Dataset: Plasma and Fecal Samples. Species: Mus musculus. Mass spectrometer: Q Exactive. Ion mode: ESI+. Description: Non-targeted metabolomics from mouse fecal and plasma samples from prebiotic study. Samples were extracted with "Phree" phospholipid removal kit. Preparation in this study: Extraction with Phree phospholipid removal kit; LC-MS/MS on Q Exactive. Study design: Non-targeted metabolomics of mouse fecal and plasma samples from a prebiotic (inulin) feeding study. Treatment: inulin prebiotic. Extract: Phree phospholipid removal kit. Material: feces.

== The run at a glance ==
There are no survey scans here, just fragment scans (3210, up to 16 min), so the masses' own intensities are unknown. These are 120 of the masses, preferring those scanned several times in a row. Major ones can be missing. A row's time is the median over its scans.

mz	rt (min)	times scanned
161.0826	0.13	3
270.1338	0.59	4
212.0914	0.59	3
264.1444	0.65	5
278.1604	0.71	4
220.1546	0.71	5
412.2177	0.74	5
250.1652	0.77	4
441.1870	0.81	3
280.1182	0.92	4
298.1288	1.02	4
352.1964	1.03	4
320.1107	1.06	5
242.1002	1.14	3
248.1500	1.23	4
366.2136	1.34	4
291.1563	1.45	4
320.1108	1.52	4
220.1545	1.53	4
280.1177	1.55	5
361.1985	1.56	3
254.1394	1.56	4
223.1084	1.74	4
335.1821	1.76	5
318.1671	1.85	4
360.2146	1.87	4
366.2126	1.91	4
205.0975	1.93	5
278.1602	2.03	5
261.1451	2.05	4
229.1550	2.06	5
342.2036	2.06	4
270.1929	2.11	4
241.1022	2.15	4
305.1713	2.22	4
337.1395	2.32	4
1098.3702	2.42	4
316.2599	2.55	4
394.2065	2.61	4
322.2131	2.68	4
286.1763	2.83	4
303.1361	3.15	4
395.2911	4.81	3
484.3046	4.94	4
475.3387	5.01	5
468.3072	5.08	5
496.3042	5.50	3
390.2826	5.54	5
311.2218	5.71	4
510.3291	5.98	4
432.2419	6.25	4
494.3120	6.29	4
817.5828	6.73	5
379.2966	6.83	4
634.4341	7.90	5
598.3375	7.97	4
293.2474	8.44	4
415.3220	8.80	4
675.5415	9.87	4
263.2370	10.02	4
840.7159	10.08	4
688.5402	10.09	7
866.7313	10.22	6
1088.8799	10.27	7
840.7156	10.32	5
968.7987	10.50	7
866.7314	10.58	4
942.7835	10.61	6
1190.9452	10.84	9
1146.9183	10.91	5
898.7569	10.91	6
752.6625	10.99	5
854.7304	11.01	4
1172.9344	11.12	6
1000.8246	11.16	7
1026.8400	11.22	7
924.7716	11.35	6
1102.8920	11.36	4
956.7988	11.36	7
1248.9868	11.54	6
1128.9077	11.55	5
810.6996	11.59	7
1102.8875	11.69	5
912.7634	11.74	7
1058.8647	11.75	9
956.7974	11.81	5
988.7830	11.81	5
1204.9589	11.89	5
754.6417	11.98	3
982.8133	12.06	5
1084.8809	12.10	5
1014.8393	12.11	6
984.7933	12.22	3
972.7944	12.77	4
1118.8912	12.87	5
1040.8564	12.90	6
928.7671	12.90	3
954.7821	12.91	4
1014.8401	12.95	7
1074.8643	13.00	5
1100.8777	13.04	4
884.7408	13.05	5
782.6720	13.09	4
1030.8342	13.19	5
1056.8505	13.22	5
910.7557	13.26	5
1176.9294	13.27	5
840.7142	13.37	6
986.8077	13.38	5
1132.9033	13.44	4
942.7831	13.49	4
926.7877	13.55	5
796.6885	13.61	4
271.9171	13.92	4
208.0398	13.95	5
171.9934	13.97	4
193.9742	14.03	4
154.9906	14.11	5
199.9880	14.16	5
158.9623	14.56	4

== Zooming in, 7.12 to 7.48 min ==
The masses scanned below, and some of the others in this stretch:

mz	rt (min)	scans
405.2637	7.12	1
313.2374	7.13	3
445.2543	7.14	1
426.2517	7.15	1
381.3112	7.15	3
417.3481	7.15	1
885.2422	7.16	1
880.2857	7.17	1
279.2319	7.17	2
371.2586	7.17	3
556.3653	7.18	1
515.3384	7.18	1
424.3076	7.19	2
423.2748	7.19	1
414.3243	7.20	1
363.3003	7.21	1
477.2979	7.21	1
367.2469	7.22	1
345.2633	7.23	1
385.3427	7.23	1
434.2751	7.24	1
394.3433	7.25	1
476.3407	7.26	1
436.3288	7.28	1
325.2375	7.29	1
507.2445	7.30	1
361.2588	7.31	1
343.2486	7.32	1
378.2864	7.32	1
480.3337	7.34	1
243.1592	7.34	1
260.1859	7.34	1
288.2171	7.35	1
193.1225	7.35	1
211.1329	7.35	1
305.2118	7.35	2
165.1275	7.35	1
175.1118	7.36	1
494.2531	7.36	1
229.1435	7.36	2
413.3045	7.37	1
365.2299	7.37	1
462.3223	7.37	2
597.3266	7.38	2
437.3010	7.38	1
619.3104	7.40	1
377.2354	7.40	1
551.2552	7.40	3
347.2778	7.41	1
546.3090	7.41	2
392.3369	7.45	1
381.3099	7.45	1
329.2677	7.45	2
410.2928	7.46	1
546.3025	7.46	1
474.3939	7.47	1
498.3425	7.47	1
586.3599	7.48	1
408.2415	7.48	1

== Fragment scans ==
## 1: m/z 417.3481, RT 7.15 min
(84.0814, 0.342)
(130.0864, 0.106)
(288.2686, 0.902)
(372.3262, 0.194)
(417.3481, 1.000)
Ion C26H45N2O2+; neutral C26H44N2O2, RDBE 6; structure open.
Peak assignments: 417.3481 = C26H45N2O2+ (precursor) | 372.3262 = C25H42NO+ (CH3NO lost) | 288.2686 = C20H34N+ | 130.0864 = C6H12NO2+ | 84.0814 = C5H10N+

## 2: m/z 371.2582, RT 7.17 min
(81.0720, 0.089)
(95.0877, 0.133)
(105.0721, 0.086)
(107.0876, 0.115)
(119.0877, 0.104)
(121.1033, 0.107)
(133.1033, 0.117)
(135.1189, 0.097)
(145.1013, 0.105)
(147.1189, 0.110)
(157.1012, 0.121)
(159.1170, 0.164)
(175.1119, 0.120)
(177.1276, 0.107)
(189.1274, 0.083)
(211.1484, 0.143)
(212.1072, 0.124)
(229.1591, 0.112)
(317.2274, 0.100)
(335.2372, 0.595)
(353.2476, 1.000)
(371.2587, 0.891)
Ion formula C24H35O3+; adduct and structure open. Confidence 1.00.
Peak assignments: 371.2587 = C24H35O3+ (precursor) | 353.2476 = C24H33O2+ (H2O lost) | 335.2372 = C24H31O+ (2 H2O lost) | 317.2274 = C24H29+ (3 H2O lost) | 229.1591 = C16H21O+ | 211.1484 = C16H19+ | 189.1274 = C13H17O+ | 177.1276 = C12H17O+ | 175.1119 = C12H15O+ | 159.1170 = C12H15+ | 157.1012 = C12H13+ | 145.1013 = C11H13+

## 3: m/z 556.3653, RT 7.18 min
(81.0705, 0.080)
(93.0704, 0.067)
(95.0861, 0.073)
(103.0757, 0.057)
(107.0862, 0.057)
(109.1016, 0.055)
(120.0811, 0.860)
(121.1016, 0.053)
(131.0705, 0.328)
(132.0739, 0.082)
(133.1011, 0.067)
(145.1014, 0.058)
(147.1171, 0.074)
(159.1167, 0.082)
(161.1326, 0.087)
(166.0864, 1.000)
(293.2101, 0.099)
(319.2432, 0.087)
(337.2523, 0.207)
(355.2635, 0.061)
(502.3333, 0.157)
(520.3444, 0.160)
[M+H]+ of C33H49NO6: Phe-CA, CC(CCC(=O)NC(Cc1ccccc1)C(=O)O)C1CCC2C3C(O)CC4CC(O)CCC4(C)C3CC(O)C12C, or an isomer much like it. Confidence 0.92. Class: Steroids and steroid derivatives.
Peak assignments: 520.3444 = C33H46NO4+ (2 H2O lost) | 502.3333 = C33H44NO3+ (3 H2O lost) | 355.2635 = C24H35O2+ | 337.2523 = C24H33O+ | 319.2432 = C24H31+ | 166.0864 = C9H12NO2+ | 161.1326 = C12H17+ | 159.1167 = C12H15+ | 147.1171 = C11H15+ | 145.1014 = C11H13+ | 133.1011 = C10H13+ | 131.0705 = C6H11O3+ | 121.1016 = C9H13+ | 120.0811 = C8H10N+ | 109.1016 = C8H13+ | 107.0862 = C8H11+ | 103.0757 = C5H11O2+ | 95.0861 = C7H11+ | 93.0704 = C7H9+ | 81.0705 = C6H9+

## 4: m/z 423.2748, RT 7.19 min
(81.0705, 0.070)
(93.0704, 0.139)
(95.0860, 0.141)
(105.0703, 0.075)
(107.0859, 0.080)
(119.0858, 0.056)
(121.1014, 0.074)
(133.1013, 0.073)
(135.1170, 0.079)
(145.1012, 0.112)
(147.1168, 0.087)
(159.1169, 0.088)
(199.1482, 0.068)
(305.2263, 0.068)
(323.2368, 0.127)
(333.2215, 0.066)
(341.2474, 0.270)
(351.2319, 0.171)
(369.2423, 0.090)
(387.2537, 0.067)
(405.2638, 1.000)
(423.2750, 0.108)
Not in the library, but it fragments like 12-Ketolithocholic acid (CC(CCC(=O)O)C1CCC2C3CCC4CC(O)CCC4(C)C3CC(=O)C12C) offset by +31.9898 = +O2. That gives C24H38O6 ([M+H]+). The formula is firmer than the structure.
Peak assignments: 423.2750 = C24H39O6+ (precursor) | 405.2638 = C24H37O5+ (H2O lost) | 387.2537 = C24H35O4+ (2 H2O lost) | 369.2423 = C24H33O3+ (3 H2O lost) | 351.2319 = C24H31O2+ | 341.2474 = C23H33O2+ | 199.1482 = C15H19+ | 159.1169 = C12H15+ | 147.1168 = C11H15+ | 145.1012 = C11H13+ | 135.1170 = C10H15+ | 133.1013 = C10H13+ | 121.1014 = C9H13+ | 119.0858 = C9H11+ | 107.0859 = C8H11+ | 105.0703 = C8H9+ | 95.0860 = C7H11+ | 93.0704 = C7H9+ | 81.0705 = C6H9+

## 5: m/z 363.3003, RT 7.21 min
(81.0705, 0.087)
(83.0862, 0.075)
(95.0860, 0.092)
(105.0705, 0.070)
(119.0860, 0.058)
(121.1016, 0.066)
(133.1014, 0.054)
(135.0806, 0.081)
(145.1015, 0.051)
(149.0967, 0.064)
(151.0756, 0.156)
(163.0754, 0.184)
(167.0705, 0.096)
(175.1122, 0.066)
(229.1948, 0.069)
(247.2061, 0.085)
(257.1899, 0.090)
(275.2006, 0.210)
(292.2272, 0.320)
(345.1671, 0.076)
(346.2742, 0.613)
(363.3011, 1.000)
Ion formula C22H39N2O2+; adduct and structure open. Confidence 0.97.
Peak assignments: 363.3011 = C22H39N2O2+ (precursor) | 346.2742 = C22H36NO2+ (NH3 lost) | 292.2272 = C18H30NO2+ (C4H9N lost) | 275.2006 = C18H27O2+ (C4H12N2 lost) | 247.2061 = C17H27O+ | 229.1948 = C17H25+ | 175.1122 = C12H15O+ | 163.0754 = C10H11O2+ | 151.0756 = C9H11O2+ | 149.0967 = C10H13O+ | 145.1015 = C11H13+ | 135.0806 = C9H11O+ | 133.1014 = C10H13+ | 121.1016 = C9H13+ | 119.0860 = C9H11+ | 105.0705 = C8H9+ | 95.0860 = C7H11+ | 83.0862 = C6H11+ | 81.0705 = C6H9+

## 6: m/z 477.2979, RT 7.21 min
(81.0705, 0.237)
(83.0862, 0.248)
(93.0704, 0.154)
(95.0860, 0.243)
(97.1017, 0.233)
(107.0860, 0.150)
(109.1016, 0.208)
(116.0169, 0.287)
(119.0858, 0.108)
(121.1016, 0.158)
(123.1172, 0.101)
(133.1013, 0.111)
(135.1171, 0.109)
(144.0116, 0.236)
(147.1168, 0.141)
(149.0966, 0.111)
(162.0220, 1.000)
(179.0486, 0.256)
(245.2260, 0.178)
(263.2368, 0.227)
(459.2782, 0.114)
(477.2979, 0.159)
Ion C23H45N2O6S+, likely [M+H]+ of C23H44N2O6S; structure open. Confidence 0.89. Class: Carboxylic acids and derivatives.
Ranked candidates for C23H44N2O6S [M+H]+: CCCCCCCCC(O)C(CCCCCCCC(=O)O)SCC(N)C(=O)NCC(=O)O (in silico), p=0.14 | something else, p=0.86
Peak assignments: 477.2979 = C23H45N2O6S+ (precursor) | 263.2368 = C18H31O+ | 245.2260 = C18H29+ | 162.0220 = C5H8NO3S+ | 149.0966 = C10H13O+ | 147.1168 = C11H15+ | 144.0116 = C5H6NO2S+ | 135.1171 = C10H15+ | 133.1013 = C10H13+ | 123.1172 = C9H15+ | 121.1016 = C9H13+ | 119.0858 = C9H11+ | 116.0169 = C4H6NOS+ | 109.1016 = C8H13+ | 107.0860 = C8H11+ | 97.1017 = C7H13+ | 95.0860 = C7H11+ | 93.0704 = C7H9+ | 83.0862 = C6H11+ | 81.0705 = C6H9+

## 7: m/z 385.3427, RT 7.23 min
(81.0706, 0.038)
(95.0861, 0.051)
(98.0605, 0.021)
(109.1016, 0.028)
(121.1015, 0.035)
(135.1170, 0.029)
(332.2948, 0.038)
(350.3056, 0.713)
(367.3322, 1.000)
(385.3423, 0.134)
Ion C22H45N2O3+, likely [M+H]+ of C22H44N2O3; structure open. Confidence 0.97.
Peak assignments: 385.3423 = C22H45N2O3+ (precursor) | 367.3322 = C22H43N2O2+ (H2O lost) | 350.3056 = C22H40NO2+ (H2O + NH3 lost) | 95.0861 = C7H11+

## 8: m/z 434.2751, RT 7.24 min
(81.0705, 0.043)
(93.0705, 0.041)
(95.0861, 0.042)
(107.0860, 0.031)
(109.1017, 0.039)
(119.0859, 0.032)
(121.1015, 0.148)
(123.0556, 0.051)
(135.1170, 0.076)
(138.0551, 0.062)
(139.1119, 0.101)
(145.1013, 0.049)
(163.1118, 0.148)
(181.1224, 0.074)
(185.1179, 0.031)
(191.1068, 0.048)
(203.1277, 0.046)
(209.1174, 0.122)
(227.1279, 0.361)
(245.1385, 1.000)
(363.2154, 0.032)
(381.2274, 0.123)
Ion C21H40NO8+, likely [M+NH4]+ of C21H36O8; structure open. Confidence 0.91.
Peak assignments: 381.2274 = C21H33O6+ (2 H2O + NH3 lost) | 245.1385 = C12H21O5+ | 227.1279 = C12H19O4+ | 209.1174 = C12H17O3+ | 203.1277 = C10H19O4+ | 191.1068 = C12H15O2+ | 181.1224 = C11H17O2+ | 163.1118 = C11H15O+ | 145.1013 = C11H13+ | 139.1119 = C9H15O+ | 135.1170 = C10H15+ | 121.1015 = C9H13+ | 95.0861 = C7H11+ | 93.0705 = C7H9+ | 81.0705 = C6H9+

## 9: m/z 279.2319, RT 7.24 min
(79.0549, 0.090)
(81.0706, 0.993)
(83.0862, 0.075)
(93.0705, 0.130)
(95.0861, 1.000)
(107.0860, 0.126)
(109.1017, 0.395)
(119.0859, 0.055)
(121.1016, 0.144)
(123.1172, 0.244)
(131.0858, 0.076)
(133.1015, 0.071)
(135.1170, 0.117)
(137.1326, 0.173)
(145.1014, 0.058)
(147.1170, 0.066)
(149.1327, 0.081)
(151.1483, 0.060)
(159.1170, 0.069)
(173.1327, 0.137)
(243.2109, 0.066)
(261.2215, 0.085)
Lipid FA 18:3 (C18H30O2, [M+H]+), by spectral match.
Peak assignments: 261.2215 = C18H29O+ (H2O lost) | 243.2109 = C18H27+ (2 H2O lost) | 151.1483 = C11H19+ | 149.1327 = C11H17+ | 147.1170 = C11H15+ | 145.1014 = C11H13+ | 137.1326 = C10H17+ | 135.1170 = C10H15+ | 133.1015 = C10H13+ | 131.0858 = C10H11+ | 123.1172 = C9H15+ | 121.1016 = C9H13+ | 119.0859 = C9H11+ | 109.1017 = C8H13+ | 107.0860 = C8H11+ | 95.0861 = C7H11+ | 93.0705 = C7H9+ | 83.0862 = C6H11+ | 81.0706 = C6H9+ | 79.0549 = C6H7+

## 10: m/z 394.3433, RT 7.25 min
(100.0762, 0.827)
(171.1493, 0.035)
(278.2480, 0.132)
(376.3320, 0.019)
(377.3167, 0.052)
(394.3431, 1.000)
Ion C23H44N3O2+, likely [M+H]+ of C23H43N3O2; structure open. Confidence 0.97.
Ranked candidates for C23H43N3O2 [M+H]+: CCCCCC=CCC=CCCCC(=O)NCCCCNCCCNC(C)=O (in silico), p=0.15 | something else, p=0.85
Peak assignments: 394.3431 = C23H44N3O2+ (precursor) | 377.3167 = C23H41N2O2+ (NH3 lost) | 278.2480 = C18H32NO+ | 171.1493 = C9H19N2O+ | 100.0762 = C5H10NO+

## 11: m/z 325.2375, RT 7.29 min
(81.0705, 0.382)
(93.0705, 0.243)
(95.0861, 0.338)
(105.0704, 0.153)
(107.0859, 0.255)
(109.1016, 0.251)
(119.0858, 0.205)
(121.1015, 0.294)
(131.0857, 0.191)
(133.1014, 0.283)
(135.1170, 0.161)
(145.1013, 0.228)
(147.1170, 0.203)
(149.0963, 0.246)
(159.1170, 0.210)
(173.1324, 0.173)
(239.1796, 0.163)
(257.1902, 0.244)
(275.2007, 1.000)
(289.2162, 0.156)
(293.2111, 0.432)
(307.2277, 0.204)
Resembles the [M+H-H2O]+ spectrum of FA 18:2;O3 (m/z 311.2217); the precursor differs by +CH2. That gives C19H33O4+. Likely change: one more CH2 (methylated form or homolog). The formula is firmer than the structure.
Peak assignments: 307.2277 = C19H31O3+ (H2O lost) | 293.2111 = C18H29O3+ (CH4O lost) | 289.2162 = C19H29O2+ (2 H2O lost) | 275.2007 = C18H27O2+ | 257.1902 = C18H25O+ | 239.1796 = C18H23+ | 173.1324 = C13H17+ | 159.1170 = C12H15+ | 149.0963 = C10H13O+ | 147.1170 = C11H15+ | 145.1013 = C11H13+ | 135.1170 = C10H15+ | 133.1014 = C10H13+ | 131.0857 = C10H11+ | 121.1015 = C9H13+ | 119.0858 = C9H11+ | 109.1016 = C8H13+ | 107.0859 = C8H11+ | 105.0704 = C8H9+ | 95.0861 = C7H11+ | 93.0705 = C7H9+ | 81.0705 = C6H9+

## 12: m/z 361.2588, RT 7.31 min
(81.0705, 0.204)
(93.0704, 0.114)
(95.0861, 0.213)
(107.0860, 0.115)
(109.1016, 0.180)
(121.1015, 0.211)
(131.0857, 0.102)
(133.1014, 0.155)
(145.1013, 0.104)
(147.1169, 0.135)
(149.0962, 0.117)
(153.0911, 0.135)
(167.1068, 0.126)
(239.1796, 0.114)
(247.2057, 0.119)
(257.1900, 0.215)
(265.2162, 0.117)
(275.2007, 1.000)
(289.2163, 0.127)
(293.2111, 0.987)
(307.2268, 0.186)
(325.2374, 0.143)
Ion C19H37O6+, likely [M+H]+ of C19H36O6; structure open. Confidence 0.95. Class: Fatty Acyls.
Peak assignments: 325.2374 = C19H33O4+ (2 H2O lost) | 307.2268 = C19H31O3+ (3 H2O lost) | 293.2111 = C18H29O3+ | 289.2163 = C19H29O2+ | 275.2007 = C18H27O2+ | 265.2162 = C17H29O2+ | 257.1900 = C18H25O+ | 247.2057 = C17H27O+ | 167.1068 = C10H15O2+ | 153.0911 = C9H13O2+ | 149.0962 = C10H13O+ | 147.1169 = C11H15+ | 145.1013 = C11H13+ | 133.1014 = C10H13+ | 131.0857 = C10H11+ | 121.1015 = C9H13+ | 109.1016 = C8H13+ | 107.0860 = C8H11+ | 95.0861 = C7H11+ | 93.0704 = C7H9+ | 81.0705 = C6H9+

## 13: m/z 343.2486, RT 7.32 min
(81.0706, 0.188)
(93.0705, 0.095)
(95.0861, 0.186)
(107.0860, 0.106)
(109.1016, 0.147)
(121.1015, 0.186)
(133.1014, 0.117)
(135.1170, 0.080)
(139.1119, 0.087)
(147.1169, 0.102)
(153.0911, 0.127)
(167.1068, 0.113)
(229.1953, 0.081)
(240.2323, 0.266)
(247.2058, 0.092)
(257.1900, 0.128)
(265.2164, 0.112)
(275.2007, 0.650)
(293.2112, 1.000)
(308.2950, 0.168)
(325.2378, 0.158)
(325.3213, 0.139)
Ion C19H35O5+, likely [M+H]+ of C19H34O5; structure open. Confidence 0.88.
Ranked candidates for C19H34O5 [M+H]+: 13-Hydroxy-9-methoxy-10-oxo-11-octadecenoic acid, CCCCCC(O)C=CC(=O)C(CCCCCCCC(=O)O)OC, p=0.09 | something else, p=0.91
Peak assignments: 325.2378 = C19H33O4+ (H2O lost) | 293.2112 = C18H29O3+ | 275.2007 = C18H27O2+ | 265.2164 = C17H29O2+ (C2H6O3 lost) | 257.1900 = C18H25O+ | 247.2058 = C17H27O+ | 229.1953 = C17H25+ | 167.1068 = C10H15O2+ | 153.0911 = C9H13O2+ | 147.1169 = C11H15+ | 139.1119 = C9H15O+ | 135.1170 = C10H15+ | 133.1014 = C10H13+ | 121.1015 = C9H13+ | 109.1016 = C8H13+ | 107.0860 = C8H11+ | 95.0861 = C7H11+ | 93.0705 = C7H9+ | 81.0706 = C6H9+

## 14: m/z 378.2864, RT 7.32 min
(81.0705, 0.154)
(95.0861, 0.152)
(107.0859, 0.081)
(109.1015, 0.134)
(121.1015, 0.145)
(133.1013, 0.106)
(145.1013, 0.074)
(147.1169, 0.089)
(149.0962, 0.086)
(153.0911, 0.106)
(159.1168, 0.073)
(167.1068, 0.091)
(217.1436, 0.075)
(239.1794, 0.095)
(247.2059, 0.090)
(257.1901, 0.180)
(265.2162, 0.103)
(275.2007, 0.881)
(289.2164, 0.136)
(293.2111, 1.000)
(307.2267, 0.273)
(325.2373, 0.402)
Appears at about the same time as scan 12, and the two masses fit one molecule, C19H36O6, as [M+H]+ there and [M+NH4]+ here. That would make the ion C19H40NO6+.
Peak assignments: 325.2373 = C19H33O4+ (2 H2O + NH3 lost) | 307.2267 = C19H31O3+ | 293.2111 = C18H29O3+ | 289.2164 = C19H29O2+ | 275.2007 = C18H27O2+ | 265.2162 = C17H29O2+ | 247.2059 = C17H27O+ | 217.1436 = C11H21O4+ | 167.1068 = C10H15O2+ | 159.1168 = C12H15+ | 153.0911 = C9H13O2+ | 149.0962 = C10H13O+ | 147.1169 = C11H15+ | 145.1013 = C11H13+ | 133.1013 = C10H13+ | 121.1015 = C9H13+ | 109.1015 = C8H13+ | 107.0859 = C8H11+ | 95.0861 = C7H11+ | 81.0705 = C6H9+

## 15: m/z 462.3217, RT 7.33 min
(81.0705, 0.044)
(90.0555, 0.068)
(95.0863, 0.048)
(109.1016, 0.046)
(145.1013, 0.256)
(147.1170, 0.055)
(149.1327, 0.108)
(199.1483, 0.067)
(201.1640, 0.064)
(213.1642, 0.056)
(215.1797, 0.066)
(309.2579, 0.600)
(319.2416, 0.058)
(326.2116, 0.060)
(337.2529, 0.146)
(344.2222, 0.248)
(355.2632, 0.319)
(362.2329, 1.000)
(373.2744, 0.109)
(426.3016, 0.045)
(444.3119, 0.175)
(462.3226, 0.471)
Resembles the [M+H]+ spectrum of 12-Ketolithocholic acid (CC(CCC(=O)O)C1CCC2C3CCC4CC(O)CCC4(C)C3CC(=O)C12C, m/z 391.2843); the precursor differs by +C3H5NO. That gives C27H43NO5 ([M+H]+). The formula is firmer than the structure.
Peak assignments: 462.3226 = C27H44NO5+ (precursor) | 444.3119 = C27H42NO4+ (H2O lost) | 426.3016 = C27H40NO3+ (2 H2O lost) | 373.2744 = C24H37O3+ (C3H7NO2 lost) | 355.2632 = C24H35O2+ | 344.2222 = C21H30NO3+ | 337.2529 = C24H33O+ | 319.2416 = C24H31+ | 309.2579 = C23H33+ | 215.1797 = C16H23+ | 213.1642 = C16H21+ | 201.1640 = C15H21+ | 199.1483 = C15H19+ | 149.1327 = C11H17+ | 147.1170 = C11H15+ | 145.1013 = C11H13+ | 109.1016 = C8H13+ | 95.0863 = C7H11+ | 81.0705 = C6H9+

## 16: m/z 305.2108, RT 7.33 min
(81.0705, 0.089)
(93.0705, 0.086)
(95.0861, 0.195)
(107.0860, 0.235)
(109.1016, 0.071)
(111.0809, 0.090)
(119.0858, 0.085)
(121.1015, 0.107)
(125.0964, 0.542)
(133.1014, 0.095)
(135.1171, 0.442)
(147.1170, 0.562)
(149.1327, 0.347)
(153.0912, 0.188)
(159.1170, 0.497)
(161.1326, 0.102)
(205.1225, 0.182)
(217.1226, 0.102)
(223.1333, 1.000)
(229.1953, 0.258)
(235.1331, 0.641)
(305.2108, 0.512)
Ion formula C19H29O3+; adduct and structure open. Confidence 1.00.
Peak assignments: 305.2108 = C19H29O3+ (precursor) | 235.1331 = C14H19O3+ (C5H10 lost) | 229.1953 = C17H25+ (C2H4O3 lost) | 223.1333 = C13H19O3+ (C6H10 lost) | 217.1226 = C14H17O2+ (C5H12O lost) | 205.1225 = C13H17O2+ | 161.1326 = C12H17+ | 159.1170 = C12H15+ | 153.0912 = C9H13O2+ | 149.1327 = C11H17+ | 147.1170 = C11H15+ | 135.1171 = C10H15+ | 133.1014 = C10H13+ | 125.0964 = C8H13O+ | 121.1015 = C9H13+ | 119.0858 = C9H11+ | 111.0809 = C7H11O+ | 109.1016 = C8H13+ | 107.0860 = C8H11+ | 95.0861 = C7H11+ | 93.0705 = C7H9+ | 81.0705 = C6H9+

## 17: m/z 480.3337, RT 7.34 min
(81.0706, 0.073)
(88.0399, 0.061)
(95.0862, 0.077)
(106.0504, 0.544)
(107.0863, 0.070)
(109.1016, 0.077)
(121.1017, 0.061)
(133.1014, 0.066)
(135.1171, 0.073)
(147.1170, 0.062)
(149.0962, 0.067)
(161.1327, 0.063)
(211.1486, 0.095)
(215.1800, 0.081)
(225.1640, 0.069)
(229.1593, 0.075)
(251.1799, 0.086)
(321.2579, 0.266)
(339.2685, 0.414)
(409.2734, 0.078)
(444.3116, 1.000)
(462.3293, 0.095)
Ion C27H46NO6+, likely [M+H]+ of C27H45NO6; structure open. Confidence 0.98. Class: Steroids and steroid derivatives.
Peak assignments: 444.3116 = C27H42NO4+ (2 H2O lost) | 409.2734 = C27H37O3+ | 339.2685 = C24H35O+ | 321.2579 = C24H33+ | 251.1799 = C19H23+ | 229.1593 = C16H21O+ | 225.1640 = C17H21+ | 215.1800 = C16H23+ | 211.1486 = C16H19+ | 161.1327 = C12H17+ | 149.0962 = C10H13O+ | 147.1170 = C11H15+ | 135.1171 = C10H15+ | 133.1014 = C10H13+ | 121.1017 = C9H13+ | 109.1016 = C8H13+ | 107.0863 = C8H11+ | 106.0504 = C3H8NO3+ | 95.0862 = C7H11+ | 88.0399 = C3H6NO2+ | 81.0706 = C6H9+

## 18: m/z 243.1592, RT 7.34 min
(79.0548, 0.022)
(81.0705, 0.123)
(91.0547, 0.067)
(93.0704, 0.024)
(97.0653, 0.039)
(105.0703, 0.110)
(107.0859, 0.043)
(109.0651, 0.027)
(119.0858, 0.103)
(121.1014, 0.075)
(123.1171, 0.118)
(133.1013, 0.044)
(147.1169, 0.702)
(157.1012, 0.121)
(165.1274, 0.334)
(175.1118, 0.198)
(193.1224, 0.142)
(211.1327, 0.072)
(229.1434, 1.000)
A weak lead: FA 12:2;O2 methyl ester, C13H22O4, [M+H]+. Confidence 0.55.
Peak assignments: 229.1434 = C12H21O4+ (CH2 lost) | 211.1327 = C12H19O3+ (CH4O lost) | 193.1224 = C12H17O2+ | 175.1118 = C12H15O+ | 165.1274 = C11H17O+ (C2H6O3 lost) | 157.1012 = C12H13+ | 147.1169 = C11H15+ | 133.1013 = C10H13+ | 123.1171 = C9H15+ | 121.1014 = C9H13+ | 119.0858 = C9H11+ | 107.0859 = C8H11+ | 105.0703 = C8H9+ | 91.0547 = C7H7+ | 81.0705 = C6H9+

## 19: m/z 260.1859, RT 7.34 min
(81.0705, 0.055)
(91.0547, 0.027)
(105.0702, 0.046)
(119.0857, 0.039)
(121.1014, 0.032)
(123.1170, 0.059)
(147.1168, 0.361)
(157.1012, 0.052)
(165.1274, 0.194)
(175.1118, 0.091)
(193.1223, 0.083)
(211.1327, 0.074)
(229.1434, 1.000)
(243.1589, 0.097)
Comes out with scan 18, and the two masses fit one molecule, C13H22O4, as [M+H]+ there and [M+NH4]+ here. So this ion is probably C13H26NO4+.
Peak assignments: 243.1589 = C13H23O4+ (NH3 lost) | 229.1434 = C12H21O4+ (CH5N lost) | 211.1327 = C12H19O3+ | 193.1223 = C12H17O2+ | 175.1118 = C12H15O+ | 165.1274 = C11H17O+ | 157.1012 = C12H13+ | 147.1168 = C11H15+ | 123.1170 = C9H15+ | 105.0702 = C8H9+ | 81.0705 = C6H9+

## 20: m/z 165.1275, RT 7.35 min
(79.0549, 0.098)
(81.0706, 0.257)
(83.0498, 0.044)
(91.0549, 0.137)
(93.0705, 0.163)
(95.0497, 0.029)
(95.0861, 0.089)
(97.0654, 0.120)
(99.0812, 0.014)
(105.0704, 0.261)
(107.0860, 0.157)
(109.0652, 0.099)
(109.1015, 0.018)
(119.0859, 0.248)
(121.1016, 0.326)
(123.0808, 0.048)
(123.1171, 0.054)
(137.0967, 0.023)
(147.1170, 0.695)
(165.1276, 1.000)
Ion formula C11H17O+; adduct and structure open. Possibly formed in the source. Confidence 1.00.
Peak assignments: 165.1276 = C11H17O+ (precursor) | 147.1170 = C11H15+ (H2O lost) | 123.1171 = C9H15+ (C2H2O lost) | 123.0808 = C8H11O+ (C3H6 lost) | 121.1016 = C9H13+ (C2H4O lost) | 119.0859 = C9H11+ (C2H6O lost) | 109.0652 = C7H9O+ (C4H8 lost) | 107.0860 = C8H11+ (C3H6O lost) | 105.0704 = C8H9+ (C3H8O lost) | 97.0654 = C6H9O+ (C5H8 lost) | 95.0861 = C7H11+ (C4H6O lost) | 95.0497 = C6H7O+ (C5H10 lost) | 93.0705 = C7H9+ (C4H8O lost) | 91.0549 = C7H7+ (C4H10O lost) | 83.0498 = C5H7O+ (C6H10 lost) | 81.0706 = C6H9+ (C5H8O lost) | 79.0549 = C6H7+ (C5H10O lost)

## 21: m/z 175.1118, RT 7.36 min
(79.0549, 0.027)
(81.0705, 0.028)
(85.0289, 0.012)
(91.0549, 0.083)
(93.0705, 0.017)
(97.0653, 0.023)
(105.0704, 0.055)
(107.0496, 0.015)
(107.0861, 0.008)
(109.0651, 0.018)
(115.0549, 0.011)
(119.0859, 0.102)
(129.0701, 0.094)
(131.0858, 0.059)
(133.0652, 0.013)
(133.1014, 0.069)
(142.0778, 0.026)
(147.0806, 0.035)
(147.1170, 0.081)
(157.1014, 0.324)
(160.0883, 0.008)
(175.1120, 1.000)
Ion formula C12H15O+; adduct and structure open. Possibly formed in the source. Confidence 1.00.
Peak assignments: 175.1120 = C12H15O+ (precursor) | 157.1014 = C12H13+ (H2O lost) | 147.1170 = C11H15+ (CO lost) | 147.0806 = C10H11O+ (C2H4 lost) | 133.1014 = C10H13+ (C2H2O lost) | 133.0652 = C9H9O+ (C3H6 lost) | 131.0858 = C10H11+ (C2H4O lost) | 129.0701 = C10H9+ (C2H6O lost) | 119.0859 = C9H11+ (C3H4O lost) | 109.0651 = C7H9O+ (C5H6 lost) | 107.0496 = C7H7O+ (C5H8 lost) | 105.0704 = C8H9+ (C4H6O lost) | 97.0653 = C6H9O+ (C6H6 lost) | 93.0705 = C7H9+ (C5H6O lost) | 91.0549 = C7H7+ (C5H8O lost) | 81.0705 = C6H9+ (C6H6O lost) | 79.0549 = C6H7+ (C6H8O lost)

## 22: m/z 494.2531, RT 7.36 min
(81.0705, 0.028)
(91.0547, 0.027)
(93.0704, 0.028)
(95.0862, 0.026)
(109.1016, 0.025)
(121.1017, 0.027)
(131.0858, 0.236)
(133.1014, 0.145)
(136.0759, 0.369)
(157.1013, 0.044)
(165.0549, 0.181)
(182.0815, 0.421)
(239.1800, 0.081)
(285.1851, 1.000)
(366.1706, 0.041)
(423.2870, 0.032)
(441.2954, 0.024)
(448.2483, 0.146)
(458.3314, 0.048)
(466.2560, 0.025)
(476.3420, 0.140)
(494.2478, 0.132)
Ion C29H36NO6+, likely [M+H]+ of C29H35NO6; structure open. Confidence 0.76.
Peak assignments: 448.2483 = C28H34NO4+ (CH2O2 lost) | 366.1706 = C22H24NO4+ | 285.1851 = C19H25O2+ | 239.1800 = C18H23+ | 182.0815 = C9H12NO3+ | 165.0549 = C9H9O3+ | 157.1013 = C12H13+ | 136.0759 = C8H10NO+ | 133.1014 = C10H13+ | 131.0858 = C10H11+

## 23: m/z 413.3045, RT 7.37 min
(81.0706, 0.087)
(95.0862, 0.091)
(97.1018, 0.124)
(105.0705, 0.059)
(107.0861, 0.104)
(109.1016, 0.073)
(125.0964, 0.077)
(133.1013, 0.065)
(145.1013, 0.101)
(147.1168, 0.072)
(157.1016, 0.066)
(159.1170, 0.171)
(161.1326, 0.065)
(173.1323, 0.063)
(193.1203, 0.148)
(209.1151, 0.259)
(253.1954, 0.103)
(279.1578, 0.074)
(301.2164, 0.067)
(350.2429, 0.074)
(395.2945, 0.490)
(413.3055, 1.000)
Ion formula C27H41O3+; adduct and structure open. Confidence 1.00. Class: Steroids and steroid derivatives.
Peak assignments: 413.3055 = C27H41O3+ (precursor) | 395.2945 = C27H39O2+ (H2O lost) | 301.2164 = C20H29O2+ | 253.1954 = C19H25+ | 173.1323 = C13H17+ | 161.1326 = C12H17+ | 159.1170 = C12H15+ | 157.1016 = C12H13+ | 147.1168 = C11H15+ | 145.1013 = C11H13+ | 133.1013 = C10H13+ | 125.0964 = C8H13O+ | 109.1016 = C8H13+ | 107.0861 = C8H11+ | 105.0705 = C8H9+ | 97.1018 = C7H13+ | 95.0862 = C7H11+ | 81.0706 = C6H9+

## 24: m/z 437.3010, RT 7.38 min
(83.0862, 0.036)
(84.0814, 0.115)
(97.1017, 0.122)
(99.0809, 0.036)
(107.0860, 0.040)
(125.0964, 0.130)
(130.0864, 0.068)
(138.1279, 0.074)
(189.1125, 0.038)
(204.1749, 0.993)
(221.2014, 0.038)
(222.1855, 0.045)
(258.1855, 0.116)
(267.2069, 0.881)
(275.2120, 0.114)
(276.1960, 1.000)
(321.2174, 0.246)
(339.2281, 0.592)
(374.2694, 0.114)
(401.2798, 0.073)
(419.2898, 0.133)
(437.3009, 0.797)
Best ion formula, uncertain: C24H41N2O5+. Confidence 0.64.
Peak assignments: 437.3009 = C24H41N2O5+ (precursor) | 419.2898 = C24H39N2O4+ (H2O lost) | 401.2798 = C24H37N2O3+ (2 H2O lost) | 374.2694 = C23H36NO3+ (CH5NO2 lost) | 339.2281 = C18H31N2O4+ (C6H10O lost) | 321.2174 = C18H29N2O3+ | 276.1960 = C17H26NO2+ | 275.2120 = C17H27N2O+ | 267.2069 = C15H27N2O2+ | 258.1855 = C17H24NO+ | 222.1855 = C14H24NO+ | 204.1749 = C14H22N+ | 138.1279 = C9H16N+ | 130.0864 = C6H12NO2+ | 125.0964 = C8H13O+ | 107.0860 = C8H11+ | 97.1017 = C7H13+ | 84.0814 = C5H10N+

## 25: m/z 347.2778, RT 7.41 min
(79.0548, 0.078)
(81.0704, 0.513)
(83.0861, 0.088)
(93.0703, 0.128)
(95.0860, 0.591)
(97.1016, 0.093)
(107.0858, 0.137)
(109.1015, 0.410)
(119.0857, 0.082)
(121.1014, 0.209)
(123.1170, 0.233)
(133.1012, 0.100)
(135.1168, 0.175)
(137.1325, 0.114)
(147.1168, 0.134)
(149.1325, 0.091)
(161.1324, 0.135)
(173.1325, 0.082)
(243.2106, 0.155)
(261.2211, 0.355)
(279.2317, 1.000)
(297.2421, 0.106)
Ion C19H39O5+, likely [M+H]+ of C19H38O5; structure open. Confidence 1.00. Class: Fatty Acyls.
Ranked candidates for C19H38O5 [M+H]+: methyl 9,10,18-trihydroxyoctadecanoate, COC(=O)CCCCCCCC(O)C(O)CCCCCCCCO, p=0.04 | 9,18-dihydroxy-10-methoxyoctadecanoic acid, COC(CCCCCCCCO)C(O)CCCCCCCC(=O)O, p=0.04 | 10,18-dihydroxy-9-methoxyoctadecanoic acid, COC(CCCCCCCC(=O)O)C(O)CCCCCCCCO, p=0.04 | something else, p=0.88
Peak assignments: 297.2421 = C18H33O3+ | 279.2317 = C18H31O2+ | 261.2211 = C18H29O+ | 243.2106 = C18H27+ | 173.1325 = C13H17+ | 161.1324 = C12H17+ | 149.1325 = C11H17+ | 147.1168 = C11H15+ | 137.1325 = C10H17+ | 135.1168 = C10H15+ | 133.1012 = C10H13+ | 123.1170 = C9H15+ | 121.1014 = C9H13+ | 119.0857 = C9H11+ | 109.1015 = C8H13+ | 107.0858 = C8H11+ | 97.1016 = C7H13+ | 95.0860 = C7H11+ | 93.0703 = C7H9+ | 83.0861 = C6H11+ | 81.0704 = C6H9+ | 79.0548 = C6H7+

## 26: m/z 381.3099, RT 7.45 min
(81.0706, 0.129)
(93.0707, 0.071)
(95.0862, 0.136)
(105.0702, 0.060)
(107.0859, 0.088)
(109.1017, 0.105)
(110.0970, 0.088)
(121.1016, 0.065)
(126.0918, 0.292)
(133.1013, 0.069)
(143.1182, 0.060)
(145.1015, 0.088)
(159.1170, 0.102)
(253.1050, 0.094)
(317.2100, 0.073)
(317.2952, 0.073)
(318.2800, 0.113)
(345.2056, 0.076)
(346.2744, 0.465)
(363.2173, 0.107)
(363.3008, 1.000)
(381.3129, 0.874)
Formula only (level 4): C22H40N2O3, [M+H]+.
Peak assignments: 381.3129 = C22H41N2O3+ (precursor) | 363.3008 = C22H39N2O2+ (H2O lost) | 346.2744 = C22H36NO2+ (H2O + NH3 lost) | 318.2800 = C21H36NO+ (CH5NO2 lost) | 317.2952 = C21H37N2+ (CH2O2 + H2O lost) | 159.1170 = C12H15+ | 145.1015 = C11H13+ | 143.1182 = C7H15N2O+ | 133.1013 = C10H13+ | 126.0918 = C7H12NO+ | 121.1016 = C9H13+ | 110.0970 = C7H12N+ | 109.1017 = C8H13+ | 107.0859 = C8H11+ | 105.0702 = C8H9+ | 95.0862 = C7H11+ | 93.0707 = C7H9+ | 81.0706 = C6H9+

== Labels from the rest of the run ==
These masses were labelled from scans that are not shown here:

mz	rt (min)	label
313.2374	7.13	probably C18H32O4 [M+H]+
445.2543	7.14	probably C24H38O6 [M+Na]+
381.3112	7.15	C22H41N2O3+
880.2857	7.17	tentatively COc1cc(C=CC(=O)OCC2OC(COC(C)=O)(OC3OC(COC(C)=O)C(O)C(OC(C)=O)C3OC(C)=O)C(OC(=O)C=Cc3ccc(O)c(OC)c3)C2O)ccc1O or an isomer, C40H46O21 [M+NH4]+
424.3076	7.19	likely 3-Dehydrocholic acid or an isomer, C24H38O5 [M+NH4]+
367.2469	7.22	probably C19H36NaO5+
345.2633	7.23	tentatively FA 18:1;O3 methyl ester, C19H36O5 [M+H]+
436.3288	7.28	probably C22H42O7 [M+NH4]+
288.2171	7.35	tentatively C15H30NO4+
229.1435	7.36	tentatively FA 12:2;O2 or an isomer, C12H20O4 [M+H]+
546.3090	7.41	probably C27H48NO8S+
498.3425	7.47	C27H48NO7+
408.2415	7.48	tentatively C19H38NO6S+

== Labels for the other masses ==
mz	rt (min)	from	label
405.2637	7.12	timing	probably [M+H-H2O]+ of the molecule that gives 423.2748 (C24H38O6)
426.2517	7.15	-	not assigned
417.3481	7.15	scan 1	C26H45N2O2+
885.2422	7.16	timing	probably [M+Na]+ of the molecule that gives 880.2857 (C40H46O21)
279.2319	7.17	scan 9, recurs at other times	putatively FA 18:3, C18H30O2 [M+H]+ (perhaps background, or a peak's tail)
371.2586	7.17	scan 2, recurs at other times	C24H35O3+ (perhaps background, or a peak's tail)
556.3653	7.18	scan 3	Phe-CA or an isomer, C33H49NO6 [M+H]+
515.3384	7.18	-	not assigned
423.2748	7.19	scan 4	probably C24H38O6 [M+H]+
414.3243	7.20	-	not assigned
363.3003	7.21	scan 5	C22H39N2O2+
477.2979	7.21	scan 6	probably C23H44N2O6S [M+H]+
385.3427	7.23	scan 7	probably C22H44N2O3 [M+H]+
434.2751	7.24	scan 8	probably C21H36O8 [M+NH4]+
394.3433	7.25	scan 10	probably C23H43N3O2 [M+H]+
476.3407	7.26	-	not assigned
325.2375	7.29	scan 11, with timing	probably [M+H-2H2O]+ of the molecule that gives 361.2588 (C19H36O6)
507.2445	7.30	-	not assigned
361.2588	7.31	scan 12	probably C19H36O6 [M+H]+
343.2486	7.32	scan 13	probably C19H34O5 [M+H]+
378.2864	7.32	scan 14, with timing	probably [M+NH4]+ of the molecule that gives 361.2588 (C19H36O6)
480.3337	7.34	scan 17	probably C27H45NO6 [M+H]+
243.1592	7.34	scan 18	tentatively FA 12:2;O2 methyl ester, C13H22O4 [M+H]+
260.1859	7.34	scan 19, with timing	probably [M+NH4]+ of the molecule that gives 243.1592 (tentatively FA 12:2;O2 methyl ester)
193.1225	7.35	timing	probably [M+H-2H2O]+ of the molecule that gives 229.1435 (tentatively FA 12:2;O2 or an isomer)
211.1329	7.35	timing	probably [M+H-H2O]+ of the molecule that gives 229.1435 (tentatively FA 12:2;O2 or an isomer)
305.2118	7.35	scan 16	C19H29O3+
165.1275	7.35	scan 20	C11H17O+
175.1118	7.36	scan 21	C12H15O+
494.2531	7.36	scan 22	probably C29H35NO6 [M+H]+
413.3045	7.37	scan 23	C27H41O3+
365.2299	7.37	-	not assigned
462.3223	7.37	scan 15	probably C27H43NO5 [M+H]+
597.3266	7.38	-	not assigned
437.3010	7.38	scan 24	tentatively C24H41N2O5+
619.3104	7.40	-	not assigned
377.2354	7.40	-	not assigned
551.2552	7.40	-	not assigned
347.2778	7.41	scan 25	probably C19H38O5 [M+H]+
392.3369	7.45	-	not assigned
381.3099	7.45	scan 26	probably C22H40N2O3 [M+H]+
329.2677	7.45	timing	probably [M+H-H2O]+ of the molecule that gives 347.2778 (C19H38O5)
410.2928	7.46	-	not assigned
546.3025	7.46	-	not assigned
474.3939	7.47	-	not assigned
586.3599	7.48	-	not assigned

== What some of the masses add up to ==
- At 7.17 min, 2 masses probably come from one molecule, tentatively COc1cc(C=CC(=O)OCC2OC(COC(C)=O)(OC3OC(COC(C)=O)C(O)C(OC(C)=O)C3OC(C)=O)C(OC(=O)C=Cc3ccc(O)c(OC)c3)C2O)ccc1O or an isomer (C40H46O21): 880.2857 [M+NH4]+ and 885.2422 [M+Na]+.
- At 7.19 min, 2 masses probably come from one molecule, C24H38O6: 423.2748 [M+H]+ and 405.2637 [M+H-H2O]+.
- At 7.31 min, 3 masses probably come from one molecule, C19H36O6: 361.2588 [M+H]+, 378.2864 [M+NH4]+ and 325.2375 [M+H-2H2O]+.
- At 7.34 min, 2 masses probably come from one molecule, tentatively FA 12:2;O2 methyl ester (C13H22O4): 243.1592 [M+H]+ and 260.1859 [M+NH4]+.
- At 7.36 min, 3 masses probably come from one molecule, tentatively FA 12:2;O2 or an isomer (C12H20O4): 229.1435 [M+H]+, 211.1329 [M+H-H2O]+ and 193.1225 [M+H-2H2O]+.
- At 7.41 min, 2 masses probably come from one molecule, C19H38O5: 347.2778 [M+H]+ and 329.2677 [M+H-H2O]+.